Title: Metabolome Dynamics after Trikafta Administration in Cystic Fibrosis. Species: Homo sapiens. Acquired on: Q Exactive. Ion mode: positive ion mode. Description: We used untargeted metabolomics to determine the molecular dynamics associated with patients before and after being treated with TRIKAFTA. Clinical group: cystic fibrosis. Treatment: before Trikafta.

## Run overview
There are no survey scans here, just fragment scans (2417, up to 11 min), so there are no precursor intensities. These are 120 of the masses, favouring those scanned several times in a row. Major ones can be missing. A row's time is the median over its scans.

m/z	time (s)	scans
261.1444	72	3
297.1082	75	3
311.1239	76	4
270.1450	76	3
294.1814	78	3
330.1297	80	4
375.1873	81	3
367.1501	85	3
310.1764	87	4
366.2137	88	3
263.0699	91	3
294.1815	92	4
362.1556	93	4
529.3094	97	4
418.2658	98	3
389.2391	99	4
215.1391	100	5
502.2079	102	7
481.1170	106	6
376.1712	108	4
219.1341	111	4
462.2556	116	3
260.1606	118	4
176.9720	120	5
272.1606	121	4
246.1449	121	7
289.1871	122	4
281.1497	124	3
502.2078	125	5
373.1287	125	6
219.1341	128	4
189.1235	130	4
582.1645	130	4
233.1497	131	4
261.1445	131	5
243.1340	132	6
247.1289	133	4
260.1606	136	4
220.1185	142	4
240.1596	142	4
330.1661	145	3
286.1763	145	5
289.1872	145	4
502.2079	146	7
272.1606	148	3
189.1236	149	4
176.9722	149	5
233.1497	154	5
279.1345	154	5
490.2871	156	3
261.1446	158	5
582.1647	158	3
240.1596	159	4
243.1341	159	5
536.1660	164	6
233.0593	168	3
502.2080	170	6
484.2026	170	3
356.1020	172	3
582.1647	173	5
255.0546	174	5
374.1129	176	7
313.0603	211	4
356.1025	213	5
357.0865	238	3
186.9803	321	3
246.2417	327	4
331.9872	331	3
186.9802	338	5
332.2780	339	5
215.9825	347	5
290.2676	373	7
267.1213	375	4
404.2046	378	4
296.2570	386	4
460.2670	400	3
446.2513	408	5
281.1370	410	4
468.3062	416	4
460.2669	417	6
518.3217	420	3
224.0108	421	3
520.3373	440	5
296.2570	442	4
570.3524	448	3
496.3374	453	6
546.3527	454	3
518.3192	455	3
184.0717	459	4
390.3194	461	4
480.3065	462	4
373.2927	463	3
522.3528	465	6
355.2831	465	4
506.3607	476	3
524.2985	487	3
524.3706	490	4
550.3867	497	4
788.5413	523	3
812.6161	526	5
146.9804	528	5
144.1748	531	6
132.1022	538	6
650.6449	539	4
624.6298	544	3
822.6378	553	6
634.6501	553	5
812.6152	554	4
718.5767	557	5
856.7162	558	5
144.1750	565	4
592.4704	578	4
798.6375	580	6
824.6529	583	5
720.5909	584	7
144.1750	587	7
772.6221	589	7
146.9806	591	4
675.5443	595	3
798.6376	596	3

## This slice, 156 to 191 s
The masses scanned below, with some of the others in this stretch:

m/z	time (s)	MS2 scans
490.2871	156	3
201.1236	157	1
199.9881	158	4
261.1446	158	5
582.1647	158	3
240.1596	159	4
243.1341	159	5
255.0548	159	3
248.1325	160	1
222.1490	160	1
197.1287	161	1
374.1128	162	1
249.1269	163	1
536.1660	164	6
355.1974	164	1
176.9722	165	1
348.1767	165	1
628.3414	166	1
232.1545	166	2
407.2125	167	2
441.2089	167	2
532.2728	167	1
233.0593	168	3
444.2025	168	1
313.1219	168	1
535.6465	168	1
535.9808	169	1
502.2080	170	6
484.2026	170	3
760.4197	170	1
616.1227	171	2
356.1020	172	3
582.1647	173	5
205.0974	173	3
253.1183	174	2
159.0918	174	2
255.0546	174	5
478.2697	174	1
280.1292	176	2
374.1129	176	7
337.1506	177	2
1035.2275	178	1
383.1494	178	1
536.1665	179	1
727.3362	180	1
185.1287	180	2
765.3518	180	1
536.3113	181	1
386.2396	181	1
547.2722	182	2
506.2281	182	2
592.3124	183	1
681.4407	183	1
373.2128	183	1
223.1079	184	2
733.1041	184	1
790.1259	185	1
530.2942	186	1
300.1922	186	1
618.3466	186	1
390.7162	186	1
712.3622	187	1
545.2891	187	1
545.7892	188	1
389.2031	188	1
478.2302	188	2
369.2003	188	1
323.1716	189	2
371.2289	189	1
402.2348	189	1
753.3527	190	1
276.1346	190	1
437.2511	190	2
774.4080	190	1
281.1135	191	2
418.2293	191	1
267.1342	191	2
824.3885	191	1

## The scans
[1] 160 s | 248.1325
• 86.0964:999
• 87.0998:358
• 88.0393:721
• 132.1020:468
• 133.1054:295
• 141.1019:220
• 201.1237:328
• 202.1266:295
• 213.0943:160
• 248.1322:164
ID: Tentatively aspartylleucine, CC(C)CC(NC(=O)C(N)CC(=O)O)C(=O)O or a related isomer (C10H18N2O5, [M+H]+). What was isolated is the M+1 isotope of that ion.

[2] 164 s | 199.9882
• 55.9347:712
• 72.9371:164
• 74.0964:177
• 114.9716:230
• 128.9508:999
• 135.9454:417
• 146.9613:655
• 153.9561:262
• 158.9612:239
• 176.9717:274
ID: Likely inorganic or metal-containing ion.

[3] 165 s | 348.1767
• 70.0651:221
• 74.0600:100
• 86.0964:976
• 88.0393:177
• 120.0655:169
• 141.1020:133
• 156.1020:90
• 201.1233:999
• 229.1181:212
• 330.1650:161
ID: Tentatively Ile-Asp-Thr, CCC(C)C(N)C(=O)NC(CC(=O)O)C(=O)NC(C(=O)O)C(C)O or a related isomer (C14H25N3O7, [M+H]+).
Candidates for C14H25N3O7 [M+H]+, with the chance of each: 35% Ile-Asp-Thr, CCC(C)C(N)C(=O)NC(CC(=O)O)C(=O)NC(C(=O)O)C(C)O; 5% Leu-Asp-Thr, CC(C)CC(N)C(=O)NC(CC(=O)O)C(=O)NC(C(=O)O)C(C)O; 60% not listed
Annotated peaks: m/z 70.0651 C4H8N+; m/z 74.0600 C3H8NO+; m/z 86.0964 C5H12N+; m/z 88.0393 C3H6NO2+; m/z 120.0655 C4H10NO3+; m/z 141.1020 C7H13N2O+; m/z 156.1020 C8H14NO2+; m/z 201.1233 C9H17N2O3+; m/z 229.1181 C10H17N2O4+; m/z 330.1650 C14H24N3O6+ loss of H2O

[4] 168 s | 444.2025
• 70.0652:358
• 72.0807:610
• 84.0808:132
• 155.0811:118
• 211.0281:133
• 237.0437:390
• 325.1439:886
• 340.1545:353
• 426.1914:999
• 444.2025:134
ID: Mass differences fit H2O to 426.1914. Fragments with one fitting formula: 84.0808 C5H10N+, 72.0807 C4H10N+, 70.0652 C4H8N+. Often a marker: 70.0652 (proline immonium); isomers are possible. Formula: undetermined. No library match.

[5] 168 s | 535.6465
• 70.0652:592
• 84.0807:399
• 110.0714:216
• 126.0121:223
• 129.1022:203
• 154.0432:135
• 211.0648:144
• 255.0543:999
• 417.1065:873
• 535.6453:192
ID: Fragments with one fitting formula: 84.0807 C5H10N+, 70.0652 C4H8N+. Often a marker: 84.0807 (lysine or pipecolate immonium), 70.0652 (proline immonium); isomers are possible. Formula: undetermined. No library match.

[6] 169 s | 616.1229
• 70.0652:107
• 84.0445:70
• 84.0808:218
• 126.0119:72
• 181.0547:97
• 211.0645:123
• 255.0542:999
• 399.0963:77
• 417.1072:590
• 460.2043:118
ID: Fragments with one fitting formula: 84.0808 C5H10N+, 84.0445 C4H6NO+, 70.0652 C4H8N+. Often a marker: 84.0808 (lysine or pipecolate immonium); isomers are possible. Formula: undetermined. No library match.

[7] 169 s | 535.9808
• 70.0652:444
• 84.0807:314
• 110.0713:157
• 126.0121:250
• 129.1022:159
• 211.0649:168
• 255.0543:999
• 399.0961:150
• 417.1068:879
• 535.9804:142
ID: Fragments with one fitting formula: 84.0807 C5H10N+, 70.0652 C4H8N+. Often a marker: 84.0807 (lysine or pipecolate immonium), 70.0652 (proline immonium); isomers are possible. Formula: undetermined. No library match.

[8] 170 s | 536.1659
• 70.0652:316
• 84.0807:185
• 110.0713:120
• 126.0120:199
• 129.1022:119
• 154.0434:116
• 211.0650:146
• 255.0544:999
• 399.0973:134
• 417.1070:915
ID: Fragments with one fitting formula: 84.0807 C5H10N+, 70.0652 C4H8N+. Often a marker: 84.0807 (lysine or pipecolate immonium), 70.0652 (proline immonium); isomers are possible. Formula: undetermined. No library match.

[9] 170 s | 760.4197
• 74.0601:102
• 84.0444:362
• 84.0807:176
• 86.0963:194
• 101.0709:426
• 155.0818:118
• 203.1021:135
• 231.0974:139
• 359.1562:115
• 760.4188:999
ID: Fragments with one fitting formula: 101.0709 C4H9N2O+, 86.0963 C5H12N+, 84.0807 C5H10N+, 84.0444 C4H6NO+, 74.0601 C3H8NO+. Often a marker: 86.0963 (leucine or isoleucine immonium), 84.0807 (lysine or pipecolate immonium), 84.0444 (glutamate or glutamine fragment); isomers are possible. Formula: undetermined. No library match.

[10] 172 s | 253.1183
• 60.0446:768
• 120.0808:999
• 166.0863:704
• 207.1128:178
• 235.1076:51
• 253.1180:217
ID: Formula C12H16N2O4, ion [M+H]+. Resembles Ser-phe (NC(CO)C(=O)NC(Cc1ccccc1)C(=O)O) but not peak for peak; possibly an isomer.
Annotated peaks: m/z 60.0446 C2H6NO+; m/z 120.0808 C8H10N+; m/z 166.0863 C9H12NO2+ loss of C3H5NO2; m/z 207.1128 C11H15N2O2+ loss of CH2O2; m/z 235.1076 C12H15N2O3+ loss of H2O; m/z 253.1180 C12H17N2O4+ precursor

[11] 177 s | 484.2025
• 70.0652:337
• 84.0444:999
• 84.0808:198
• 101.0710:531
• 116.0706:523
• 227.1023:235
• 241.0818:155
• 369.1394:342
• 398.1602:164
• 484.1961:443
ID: Likely formula C20H29N5O9 ([M+H]+, ion C20H30N5O9+).
Candidates for C20H29N5O9 [M+H]+, with the chance of each: 12% NC(=O)CCC(NC(=O)C(CCC(=O)O)NC(=O)C1CCC(=O)N1)C(=O)N1CCCC1C(=O)O (in silico); 88% not listed
Annotated peaks: m/z 70.0652 C4H8N+; m/z 84.0444 C4H6NO+; m/z 84.0808 C5H10N+; m/z 101.0710 C4H9N2O+; m/z 116.0706 C5H10NO2+; m/z 227.1023 C10H15N2O4+; m/z 241.0818 C10H13N2O5+; m/z 369.1394 C15H21N4O7+

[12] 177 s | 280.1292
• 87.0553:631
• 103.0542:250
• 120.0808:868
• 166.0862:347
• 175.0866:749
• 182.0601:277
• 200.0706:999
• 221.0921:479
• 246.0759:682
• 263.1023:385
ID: asparaginyl-phenylalanine, C13H17N3O4, [M+H]+, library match (level 2). SMILES NC(=O)CC(N)C(=O)NC(Cc1ccccc1)C(=O)O.
Annotated peaks: m/z 87.0553 C3H7N2O+; m/z 103.0542 C8H7+; m/z 120.0808 C8H10N+ phenylalanine immonium; m/z 166.0862 C9H12NO2+ (*NC(Cc1ccccc1)C(=O)O); m/z 175.0866 C10H11N2O+; m/z 182.0601 C12H8NO+; m/z 200.0706 C12H10NO2+; m/z 221.0921 C11H13N2O3+ (*C(N)C(=O)NC(Cc1ccccc1)C(=O)O); m/z 263.1023 C13H15N2O4+ loss of NH3

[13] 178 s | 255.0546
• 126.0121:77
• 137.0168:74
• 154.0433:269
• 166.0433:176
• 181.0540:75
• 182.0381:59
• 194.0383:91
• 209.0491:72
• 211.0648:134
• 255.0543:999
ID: Ion formula C9H11N4O3S+; adduct and structure open.
Annotated peaks: m/z 126.0121 C4H4N3S+; m/z 137.0168 C6H5N2S+; m/z 154.0433 C6H8N3S+; m/z 166.0433 C7H8N3S+ loss of C2H3NO3; m/z 181.0540 C7H9N4S+ loss of C2H2O3; m/z 182.0381 C7H8N3OS+ loss of C2H3NO2; m/z 194.0383 C8H8N3OS+ loss of CH3NO2; m/z 209.0491 C8H9N4OS+ loss of CH2O2; m/z 211.0648 C8H11N4OS+ loss of CO2; m/z 255.0543 C9H11N4O3S+ precursor

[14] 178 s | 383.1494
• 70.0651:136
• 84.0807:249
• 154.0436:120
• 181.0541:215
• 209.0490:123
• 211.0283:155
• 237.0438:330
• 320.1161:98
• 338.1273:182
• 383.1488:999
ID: Mass differences fit CH3NO to 338.1273. Fragments with one fitting formula: 84.0807 C5H10N+, 70.0651 C4H8N+. Often a marker: 84.0807 (lysine or pipecolate immonium), 70.0651 (proline immonium); isomers are possible. Formula: undetermined. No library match.

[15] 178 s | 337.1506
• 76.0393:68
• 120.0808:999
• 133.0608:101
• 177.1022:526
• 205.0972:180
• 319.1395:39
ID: Tentatively NCC(=O)NC(Cc1ccccc1)C(=O)NCC(=O)NCC(=O)O or a related isomer (C15H20N4O5, [M+H]+).
Annotated peaks: m/z 76.0393 C2H6NO2+; m/z 120.0808 C8H10N+; m/z 133.0608 C4H9N2O3+; m/z 177.1022 C10H13N2O+; m/z 205.0972 C11H13N2O2+

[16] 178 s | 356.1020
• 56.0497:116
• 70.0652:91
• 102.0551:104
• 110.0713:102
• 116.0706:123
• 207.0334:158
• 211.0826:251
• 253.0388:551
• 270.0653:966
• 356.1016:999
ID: Likely formula C13H17N5O5S ([M+H]+, ion C13H18N5O5S+).
Candidates for C13H17N5O5S [M+H]+, with the chance of each: 48% CC1NC(=O)C1NC(=O)C(=NOC(C)(C)C(=O)O)c1csc(N)n1; 8% CC1C(NC(=O)C(=N)c2csc(N)n2)C(=O)N1OC(=O)C(C)(C)O; 44% not listed
Annotated peaks: m/z 56.0497 C3H6N+; m/z 70.0652 C4H8N+; m/z 102.0551 C4H8NO2+; m/z 110.0713 C5H8N3+; m/z 116.0706 C5H10NO2+; m/z 211.0826 C8H11N4O3+; m/z 253.0388 C9H9N4O3S+; m/z 270.0653 C9H12N5O3S+ loss of C4H6O2; m/z 356.1016 C13H18N5O5S+ precursor

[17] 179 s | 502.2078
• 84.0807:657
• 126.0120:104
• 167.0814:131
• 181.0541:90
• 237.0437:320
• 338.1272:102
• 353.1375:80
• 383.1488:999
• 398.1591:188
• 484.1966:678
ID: Likely formula C19H31N7O7S ([M+H]+, ion C19H32N7O7S+).
Candidates for C19H31N7O7S [M+H]+, with the chance of each: 12% CC(N)C(NC(=O)C(=NOC(C)(C)C(=O)O)c1csc(N)n1)C(=O)NCCCCC(N)C(=O)O (in silico); 4% CC(N)C(NC(=O)C(=NOC(C)(C)C(=O)O)c1csc(N)n1)C(=O)NC(CCCCN)C(=O)O (in silico); 84% not listed
Annotated peaks: m/z 84.0807 C5H10N+; m/z 126.0120 C4H4N3S+; m/z 167.0814 C8H11N2O2+; m/z 484.1966 C19H30N7O6S+ loss of H2O

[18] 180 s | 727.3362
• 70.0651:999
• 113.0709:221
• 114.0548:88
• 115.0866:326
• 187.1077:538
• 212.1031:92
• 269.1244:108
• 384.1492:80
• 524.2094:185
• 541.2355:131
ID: Fragments with one fitting formula: 115.0866 C5H11N2O+, 114.0548 C5H8NO2+, 113.0709 C5H9N2O+, 70.0651 C4H8N+. Often a marker: 70.0651 (proline immonium); isomers are possible. Formula: undetermined. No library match.

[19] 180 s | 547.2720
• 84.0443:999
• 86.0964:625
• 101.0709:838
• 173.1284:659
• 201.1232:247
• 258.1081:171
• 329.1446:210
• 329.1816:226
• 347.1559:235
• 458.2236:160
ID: Likely formula C22H38N6O10 ([M+H]+, ion C22H39N6O10+).
Candidates for C22H38N6O10 [M+H]+, with the chance of each: 17% CC(C)CC(NC(=O)C(N)CO)C(=O)NC(CCC(N)=O)C(=O)NC(CCC(=O)O)C(=O)NC(C)C(=O)O (in silico); 83% not listed
Annotated peaks: m/z 84.0443 C4H6NO+; m/z 86.0964 C5H12N+; m/z 101.0709 C4H9N2O+; m/z 173.1284 C8H17N2O2+; m/z 201.1232 C9H17N2O3+; m/z 258.1081 C10H16N3O5+; m/z 347.1559 C13H23N4O7+; m/z 458.2236 C19H32N5O8+ loss of C3H7NO2

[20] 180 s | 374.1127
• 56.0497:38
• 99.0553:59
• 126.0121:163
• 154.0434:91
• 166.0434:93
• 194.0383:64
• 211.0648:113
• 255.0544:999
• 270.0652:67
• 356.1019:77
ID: [M+H]+ of C13H19N5O6S; best candidate, uncertain: CC(N)C(NC(=O)C(=NOC(C)(C)C(=O)O)c1csc(N)n1)C(=O)O. Class: Carboxylic acids and derivatives.
Candidates for C13H19N5O6S [M+H]+, with the chance of each: 68% CC(N)C(NC(=O)C(=NOC(C)(C)C(=O)O)c1csc(N)n1)C(=O)O; 32% not listed
Annotated peaks: m/z 99.0553 C4H7N2O+; m/z 126.0121 C4H4N3S+; m/z 154.0434 C6H8N3S+; m/z 166.0434 C7H8N3S+; m/z 194.0383 C8H8N3OS+; m/z 255.0544 C9H11N4O3S+; m/z 270.0652 C9H12N5O3S+; m/z 356.1019 C13H18N5O5S+ loss of H2O

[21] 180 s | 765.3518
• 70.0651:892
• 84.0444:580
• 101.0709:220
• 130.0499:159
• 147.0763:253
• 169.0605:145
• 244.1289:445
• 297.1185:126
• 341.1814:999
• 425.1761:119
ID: Likely formula C32H48N10O12 ([M+H]+, ion C32H49N10O12+).
Candidates for C32H48N10O12 [M+H]+, with the chance of each: 21% NC(=O)CCC(NC(=O)C1CCCN1C(=O)C1CCCN1C(=O)C(CCC(N)=O)NC(=O)C(CCC(N)=O)NC(=O)CNC(=O)C1CCC(=O)N1)C(=O)O (in silico); 79% not listed
Annotated peaks: m/z 70.0651 C4H8N+; m/z 84.0444 C4H6NO+; m/z 101.0709 C4H9N2O+; m/z 130.0499 C5H8NO3+; m/z 147.0763 C5H11N2O3+; m/z 169.0605 C7H9N2O3+

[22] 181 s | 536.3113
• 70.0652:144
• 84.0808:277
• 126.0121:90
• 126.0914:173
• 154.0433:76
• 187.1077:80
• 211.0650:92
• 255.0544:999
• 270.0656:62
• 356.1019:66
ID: Fragments with one fitting formula: 84.0808 C5H10N+, 70.0652 C4H8N+. Often a marker: 84.0808 (lysine or pipecolate immonium); isomers are possible. Formula: undetermined. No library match.

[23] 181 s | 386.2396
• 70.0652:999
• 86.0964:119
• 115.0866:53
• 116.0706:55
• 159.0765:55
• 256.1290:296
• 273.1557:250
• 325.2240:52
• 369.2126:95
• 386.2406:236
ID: Likely formula C17H31N5O5 ([M+H]+, ion C17H32N5O5+).
Candidates for C17H31N5O5 [M+H]+, with the chance of each: 22% CCC(C)C(N)C(=O)N1CCCC1C(=O)NC(CCCNC(N)=O)C(=O)O (in silico); 78% not listed
Annotated peaks: m/z 70.0652 C4H8N+; m/z 86.0964 C5H12N+; m/z 115.0866 C5H11N2O+; m/z 116.0706 C5H10NO2+; m/z 159.0765 C6H11N2O3+; m/z 256.1290 C11H18N3O4+; m/z 273.1557 C11H21N4O4+; m/z 325.2240 C16H29N4O3+ loss of CH3NO2; m/z 369.2126 C17H29N4O5+ loss of NH3; m/z 386.2406 C17H32N5O5+ precursor

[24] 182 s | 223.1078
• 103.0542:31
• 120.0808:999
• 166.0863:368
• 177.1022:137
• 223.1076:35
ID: Neutral formula C11H14N2O3 ([M+H]+); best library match Glycyl-L-phenylalanine, SMILES NCC(=O)NC(Cc1ccccc1)C(=O)O. Stereochemistry is not determined.
Annotated peaks: m/z 103.0542 C8H7+; m/z 120.0808 C8H10N+ phenylalanine immonium; m/z 166.0863 C9H12NO2+ (*NC(Cc1ccccc1)C(=O)O); m/z 177.1022 C10H13N2O+ loss of CH2O2; m/z 223.1076 C11H15N2O3+ precursor

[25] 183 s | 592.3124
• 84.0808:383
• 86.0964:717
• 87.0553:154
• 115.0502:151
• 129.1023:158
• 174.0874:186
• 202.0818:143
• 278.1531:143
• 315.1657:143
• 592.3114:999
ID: Likely formula C24H45N7O8S ([M+H]+, ion C24H46N7O8S+).
Candidates for C24H45N7O8S [M+H]+, with the chance of each: 44% CCC(C)C(NC(=O)C(CO)NC(=O)C(N)CC(N)=O)C(=O)NC(CCSC)C(=O)NC(CCCCN)C(=O)O; 56% not listed
Annotated peaks: m/z 84.0808 C5H10N+; m/z 86.0964 C5H12N+; m/z 87.0553 C3H7N2O+; m/z 115.0502 C4H7N2O2+; m/z 129.1023 C6H13N2O+; m/z 174.0874 C6H12N3O3+; m/z 592.3114 C24H46N7O8S+ precursor

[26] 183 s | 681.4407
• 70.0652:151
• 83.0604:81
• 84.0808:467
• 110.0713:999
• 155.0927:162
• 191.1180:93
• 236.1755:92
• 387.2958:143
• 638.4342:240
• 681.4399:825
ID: Likely formula C31H56N10O7 ([M+H]+, ion C31H57N10O7+). Class: Carboxylic acids and derivatives.
Annotated peaks: m/z 70.0652 C4H8N+; m/z 83.0604 C4H7N2+; m/z 84.0808 C5H10N+; m/z 110.0713 C5H8N3+; m/z 155.0927 C6H11N4O+; m/z 191.1180 C11H15N2O+; m/z 236.1755 C13H22N3O+; m/z 638.4342 C30H56N9O6+ loss of HNCO; m/z 681.4399 C31H57N10O7+ precursor

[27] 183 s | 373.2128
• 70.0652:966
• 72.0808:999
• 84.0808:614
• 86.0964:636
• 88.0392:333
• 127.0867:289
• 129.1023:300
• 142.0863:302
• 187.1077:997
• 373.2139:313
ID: The ion at 187.1077 would be the monomer if this is a proton-bound dimer. Fragments with one fitting formula: 88.0392 C3H6NO2+, 86.0964 C5H12N+, 84.0808 C5H10N+, 72.0808 C4H10N+, 70.0652 C4H8N+. Often a marker: 86.0964 (leucine or isoleucine immonium), 84.0808 (lysine or pipecolate immonium), 70.0652 (proline immonium); isomers are possible. Ranked ion formulas (unconfirmed): C21H29N2O4+, score 0.18. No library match.

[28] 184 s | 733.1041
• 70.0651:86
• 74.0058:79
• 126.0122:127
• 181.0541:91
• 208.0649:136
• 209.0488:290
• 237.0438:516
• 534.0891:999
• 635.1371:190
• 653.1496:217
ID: Mass differences fit SO3 to 653.1496. Fragments with one fitting formula: 70.0651 C4H8N+. Formula: undetermined. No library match.

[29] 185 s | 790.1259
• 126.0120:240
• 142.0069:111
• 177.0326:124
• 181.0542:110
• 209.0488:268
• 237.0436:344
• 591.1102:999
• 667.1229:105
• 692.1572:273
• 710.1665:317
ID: Formula: undetermined. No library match.

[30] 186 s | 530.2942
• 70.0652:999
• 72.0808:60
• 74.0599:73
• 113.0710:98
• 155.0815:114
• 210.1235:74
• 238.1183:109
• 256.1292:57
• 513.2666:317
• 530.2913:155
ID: Likely formula C22H39N7O8 ([M+H]+, ion C22H40N7O8+).
Annotated peaks: m/z 70.0652 C4H8N+; m/z 72.0808 C4H10N+; m/z 74.0599 C3H8NO+; m/z 113.0710 C5H9N2O+; m/z 155.0815 C7H11N2O2+; m/z 210.1235 C10H16N3O2+; m/z 238.1183 C11H16N3O3+; m/z 513.2666 C22H37N6O8+ loss of NH3; m/z 530.2913 C22H40N7O8+ precursor

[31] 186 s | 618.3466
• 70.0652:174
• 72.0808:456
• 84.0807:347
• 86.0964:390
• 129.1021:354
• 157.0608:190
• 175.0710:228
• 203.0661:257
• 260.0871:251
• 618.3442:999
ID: Likely formula C26H47N7O10 ([M+H]+, ion C26H48N7O10+).
Annotated peaks: m/z 70.0652 C4H8N+; m/z 72.0808 C4H10N+; m/z 84.0807 C5H10N+; m/z 86.0964 C5H12N+; m/z 129.1021 C6H13N2O+; m/z 157.0608 C6H9N2O3+; m/z 175.0710 C6H11N2O4+; m/z 618.3442 C26H48N7O10+ precursor

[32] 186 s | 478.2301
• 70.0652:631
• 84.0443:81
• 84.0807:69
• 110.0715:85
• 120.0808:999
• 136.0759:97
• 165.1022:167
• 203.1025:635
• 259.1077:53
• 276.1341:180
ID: Likely formula C22H31N5O7 ([M+H]+, ion C22H32N5O7+).
Candidates for C22H31N5O7 [M+H]+, with the chance of each: 21% NC(=O)CCC(NC(=O)C(N)Cc1ccccc1)C(=O)N1CCCC1C(=O)NC(CO)C(=O)O (in silico); 79% not listed
Annotated peaks: m/z 70.0652 C4H8N+; m/z 84.0443 C4H6NO+; m/z 84.0807 C5H10N+; m/z 110.0715 C5H8N3+; m/z 120.0808 C8H10N+; m/z 136.0759 C8H10NO+; m/z 165.1022 C9H13N2O+; m/z 203.1025 C8H15N2O4+; m/z 259.1077 C14H15N2O3+; m/z 276.1341 C14H18N3O3+

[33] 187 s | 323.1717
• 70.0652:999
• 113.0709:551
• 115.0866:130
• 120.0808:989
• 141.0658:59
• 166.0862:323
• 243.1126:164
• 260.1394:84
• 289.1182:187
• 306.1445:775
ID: Likely formula C15H22N4O4 ([M+H]+, ion C15H23N4O4+). Class: Carboxylic acids and derivatives.
Candidates for C15H22N4O4 [M+H]+, with the chance of each: 21% NC(=O)NCCCC(N)C(=O)NC(Cc1ccccc1)C(=O)O (in silico); 79% not listed
Annotated peaks: m/z 70.0652 C4H8N+; m/z 113.0709 C5H9N2O+; m/z 115.0866 C5H11N2O+; m/z 120.0808 C8H10N+; m/z 141.0658 C6H9N2O2+; m/z 166.0862 C9H12NO2+; m/z 243.1126 C14H15N2O2+; m/z 260.1394 C14H18N3O2+ loss of CH5NO2; m/z 306.1445 C15H20N3O4+ loss of NH3

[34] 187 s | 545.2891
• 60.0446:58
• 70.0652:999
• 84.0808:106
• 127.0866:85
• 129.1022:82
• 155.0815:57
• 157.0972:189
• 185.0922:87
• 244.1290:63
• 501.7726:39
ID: Fragments with one fitting formula: 84.0808 C5H10N+, 70.0652 C4H8N+, 60.0446 C2H6NO+. Often a marker: 70.0652 (proline immonium); isomers are possible. Formula: undetermined. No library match.

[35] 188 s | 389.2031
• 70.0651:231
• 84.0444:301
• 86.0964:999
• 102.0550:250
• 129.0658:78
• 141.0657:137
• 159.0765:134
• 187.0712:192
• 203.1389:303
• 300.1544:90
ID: Likely formula C16H28N4O7 ([M+H]+, ion C16H29N4O7+).
Annotated peaks: m/z 70.0651 C4H8N+; m/z 84.0444 C4H6NO+; m/z 86.0964 C5H12N+; m/z 102.0550 C4H8NO2+; m/z 129.0658 C5H9N2O2+; m/z 141.0657 C6H9N2O2+; m/z 159.0765 C6H11N2O3+; m/z 187.0712 C7H11N2O4+; m/z 203.1389 C9H19N2O3+; m/z 300.1544 C13H22N3O5+ loss of C3H7NO2

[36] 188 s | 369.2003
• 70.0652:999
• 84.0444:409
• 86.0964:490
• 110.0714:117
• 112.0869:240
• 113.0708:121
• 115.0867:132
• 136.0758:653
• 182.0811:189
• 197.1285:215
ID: Fragments with one fitting formula: 115.0867 C5H11N2O+, 113.0708 C5H9N2O+, 86.0964 C5H12N+, 84.0444 C4H6NO+, 70.0652 C4H8N+. Often a marker: 86.0964 (leucine or isoleucine immonium), 84.0444 (glutamate or glutamine fragment), 70.0652 (proline immonium); isomers are possible. Ranked ion formulas (unconfirmed): C18H29N2O6+, score 0.08. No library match.

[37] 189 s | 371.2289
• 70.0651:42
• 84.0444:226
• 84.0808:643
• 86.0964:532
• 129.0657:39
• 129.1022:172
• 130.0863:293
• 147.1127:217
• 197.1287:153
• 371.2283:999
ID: Level 3: related to the [M+H]+ ion of PyroGlu-Pro-Lys, NCCCCC(NC(=O)C1CCCN1C(=O)C1CCC(=O)N1)C(=O)O, with +CH4 (+16.0313 Da). Ion C17H31N4O5+, neutral C17H30N4O5. The scaffold is a hypothesis.
Annotated peaks: m/z 70.0651 C4H8N+; m/z 84.0444 C4H6NO+; m/z 84.0808 C5H10N+; m/z 86.0964 C5H12N+; m/z 129.1022 C6H13N2O+; m/z 130.0863 C6H12NO2+; m/z 147.1127 C6H15N2O2+; m/z 197.1287 C10H17N2O2+; m/z 371.2283 C17H31N4O5+ precursor

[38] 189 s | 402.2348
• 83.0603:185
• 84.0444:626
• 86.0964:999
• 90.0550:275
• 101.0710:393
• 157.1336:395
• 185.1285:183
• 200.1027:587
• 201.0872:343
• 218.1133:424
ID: Likely formula C17H31N5O6 ([M+H]+, ion C17H32N5O6+). Class: Polypeptides.
Annotated peaks: m/z 83.0603 C4H7N2+; m/z 84.0444 C4H6NO+; m/z 86.0964 C5H12N+; m/z 90.0550 C3H8NO2+; m/z 101.0710 C4H9N2O+; m/z 157.1336 C8H17N2O+; m/z 185.1285 C9H17N2O2+; m/z 200.1027 C8H14N3O3+; m/z 201.0872 C8H13N2O4+; m/z 218.1133 C8H16N3O4+

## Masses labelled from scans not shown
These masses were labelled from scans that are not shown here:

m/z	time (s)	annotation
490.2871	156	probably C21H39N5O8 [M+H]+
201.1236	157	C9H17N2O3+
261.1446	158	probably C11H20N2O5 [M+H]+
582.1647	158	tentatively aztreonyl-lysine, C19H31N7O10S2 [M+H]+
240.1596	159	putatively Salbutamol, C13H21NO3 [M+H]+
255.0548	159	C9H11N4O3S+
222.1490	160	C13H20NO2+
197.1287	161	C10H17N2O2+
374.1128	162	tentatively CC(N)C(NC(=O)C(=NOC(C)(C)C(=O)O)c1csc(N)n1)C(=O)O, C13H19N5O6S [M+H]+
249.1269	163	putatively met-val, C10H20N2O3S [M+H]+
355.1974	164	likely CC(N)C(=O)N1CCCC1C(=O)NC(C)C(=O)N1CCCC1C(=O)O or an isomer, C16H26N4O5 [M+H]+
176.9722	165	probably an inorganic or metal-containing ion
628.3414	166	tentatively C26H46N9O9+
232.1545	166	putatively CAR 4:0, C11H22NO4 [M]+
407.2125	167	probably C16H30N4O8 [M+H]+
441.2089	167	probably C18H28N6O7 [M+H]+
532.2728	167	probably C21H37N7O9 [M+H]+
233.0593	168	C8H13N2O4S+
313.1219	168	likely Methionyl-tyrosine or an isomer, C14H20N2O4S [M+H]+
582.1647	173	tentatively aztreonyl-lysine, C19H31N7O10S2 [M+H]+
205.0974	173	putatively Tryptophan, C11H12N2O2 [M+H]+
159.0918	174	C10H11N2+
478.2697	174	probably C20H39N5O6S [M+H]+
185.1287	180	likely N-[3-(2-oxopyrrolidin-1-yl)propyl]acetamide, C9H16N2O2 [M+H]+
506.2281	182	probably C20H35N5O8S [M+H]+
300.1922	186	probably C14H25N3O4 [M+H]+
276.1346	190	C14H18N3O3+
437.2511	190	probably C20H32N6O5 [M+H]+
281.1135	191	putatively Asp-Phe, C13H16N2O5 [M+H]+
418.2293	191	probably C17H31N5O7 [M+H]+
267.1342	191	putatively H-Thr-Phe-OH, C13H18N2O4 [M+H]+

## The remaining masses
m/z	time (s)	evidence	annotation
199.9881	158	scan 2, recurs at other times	probably an inorganic or metal-containing ion (perhaps background, or a peak's tail)
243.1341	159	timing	probably [M+H-H2O]+ of the molecule that gives 261.1446 (C11H20N2O5)
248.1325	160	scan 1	perhaps an isotope peak of C10H19N2O5+
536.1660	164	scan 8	no label
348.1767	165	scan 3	tentatively Ile-Asp-Thr or an isomer, C14H25N3O7 [M+H]+
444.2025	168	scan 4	no label
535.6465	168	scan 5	no label
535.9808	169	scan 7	no label
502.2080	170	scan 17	probably C19H31N7O7S [M+H]+
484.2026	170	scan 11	probably C20H29N5O9 [M+H]+
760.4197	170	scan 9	no label
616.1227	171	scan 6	no label
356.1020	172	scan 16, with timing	probably [M+H-H2O]+ of the molecule that gives 374.1129 (C13H19N5O6S)
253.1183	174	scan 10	tentatively Ser-phe or an isomer, C12H16N2O4 [M+H]+
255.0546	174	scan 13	C9H11N4O3S+
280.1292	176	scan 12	putatively asparaginyl-phenylalanine, C13H17N3O4 [M+H]+
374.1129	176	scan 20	tentatively CC(N)C(NC(=O)C(=NOC(C)(C)C(=O)O)c1csc(N)n1)C(=O)O, C13H19N5O6S [M+H]+
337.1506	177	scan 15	tentatively NCC(=O)NC(Cc1ccccc1)C(=O)NCC(=O)NCC(=O)O or an isomer, C15H20N4O5 [M+H]+
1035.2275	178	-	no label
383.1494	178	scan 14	no label
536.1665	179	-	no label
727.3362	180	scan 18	no label
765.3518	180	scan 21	probably C32H48N10O12 [M+H]+
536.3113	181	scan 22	no label
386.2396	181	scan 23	probably C17H31N5O5 [M+H]+
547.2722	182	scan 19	probably C22H38N6O10 [M+H]+
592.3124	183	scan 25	probably C24H45N7O8S [M+H]+
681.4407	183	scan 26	probably C31H56N10O7 [M+H]+
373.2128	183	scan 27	no label
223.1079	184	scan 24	putatively Glycyl-L-phenylalanine, C11H14N2O3 [M+H]+
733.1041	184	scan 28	no label
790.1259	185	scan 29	no label
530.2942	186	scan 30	probably C22H39N7O8 [M+H]+
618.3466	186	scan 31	probably C26H47N7O10 [M+H]+
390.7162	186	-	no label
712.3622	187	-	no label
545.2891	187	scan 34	no label
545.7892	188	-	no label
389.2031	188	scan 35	probably C16H28N4O7 [M+H]+
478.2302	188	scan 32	probably C22H31N5O7 [M+H]+
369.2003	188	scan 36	no label
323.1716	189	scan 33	probably C15H22N4O4 [M+H]+
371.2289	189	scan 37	probably C17H30N4O5 [M+H]+
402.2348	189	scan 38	probably C17H31N5O6 [M+H]+
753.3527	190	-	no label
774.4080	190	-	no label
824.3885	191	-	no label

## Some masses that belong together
- At 158 s, 2 masses probably come from one molecule, C11H20N2O5: 261.1446 [M+H]+ and 243.1341 [M+H-H2O]+.
- At 176 s, 2 masses probably come from one molecule, tentatively CC(N)C(NC(=O)C(=NOC(C)(C)C(=O)O)c1csc(N)n1)C(=O)O (C13H19N5O6S): 374.1129 [M+H]+ and 356.1020 [M+H-H2O]+.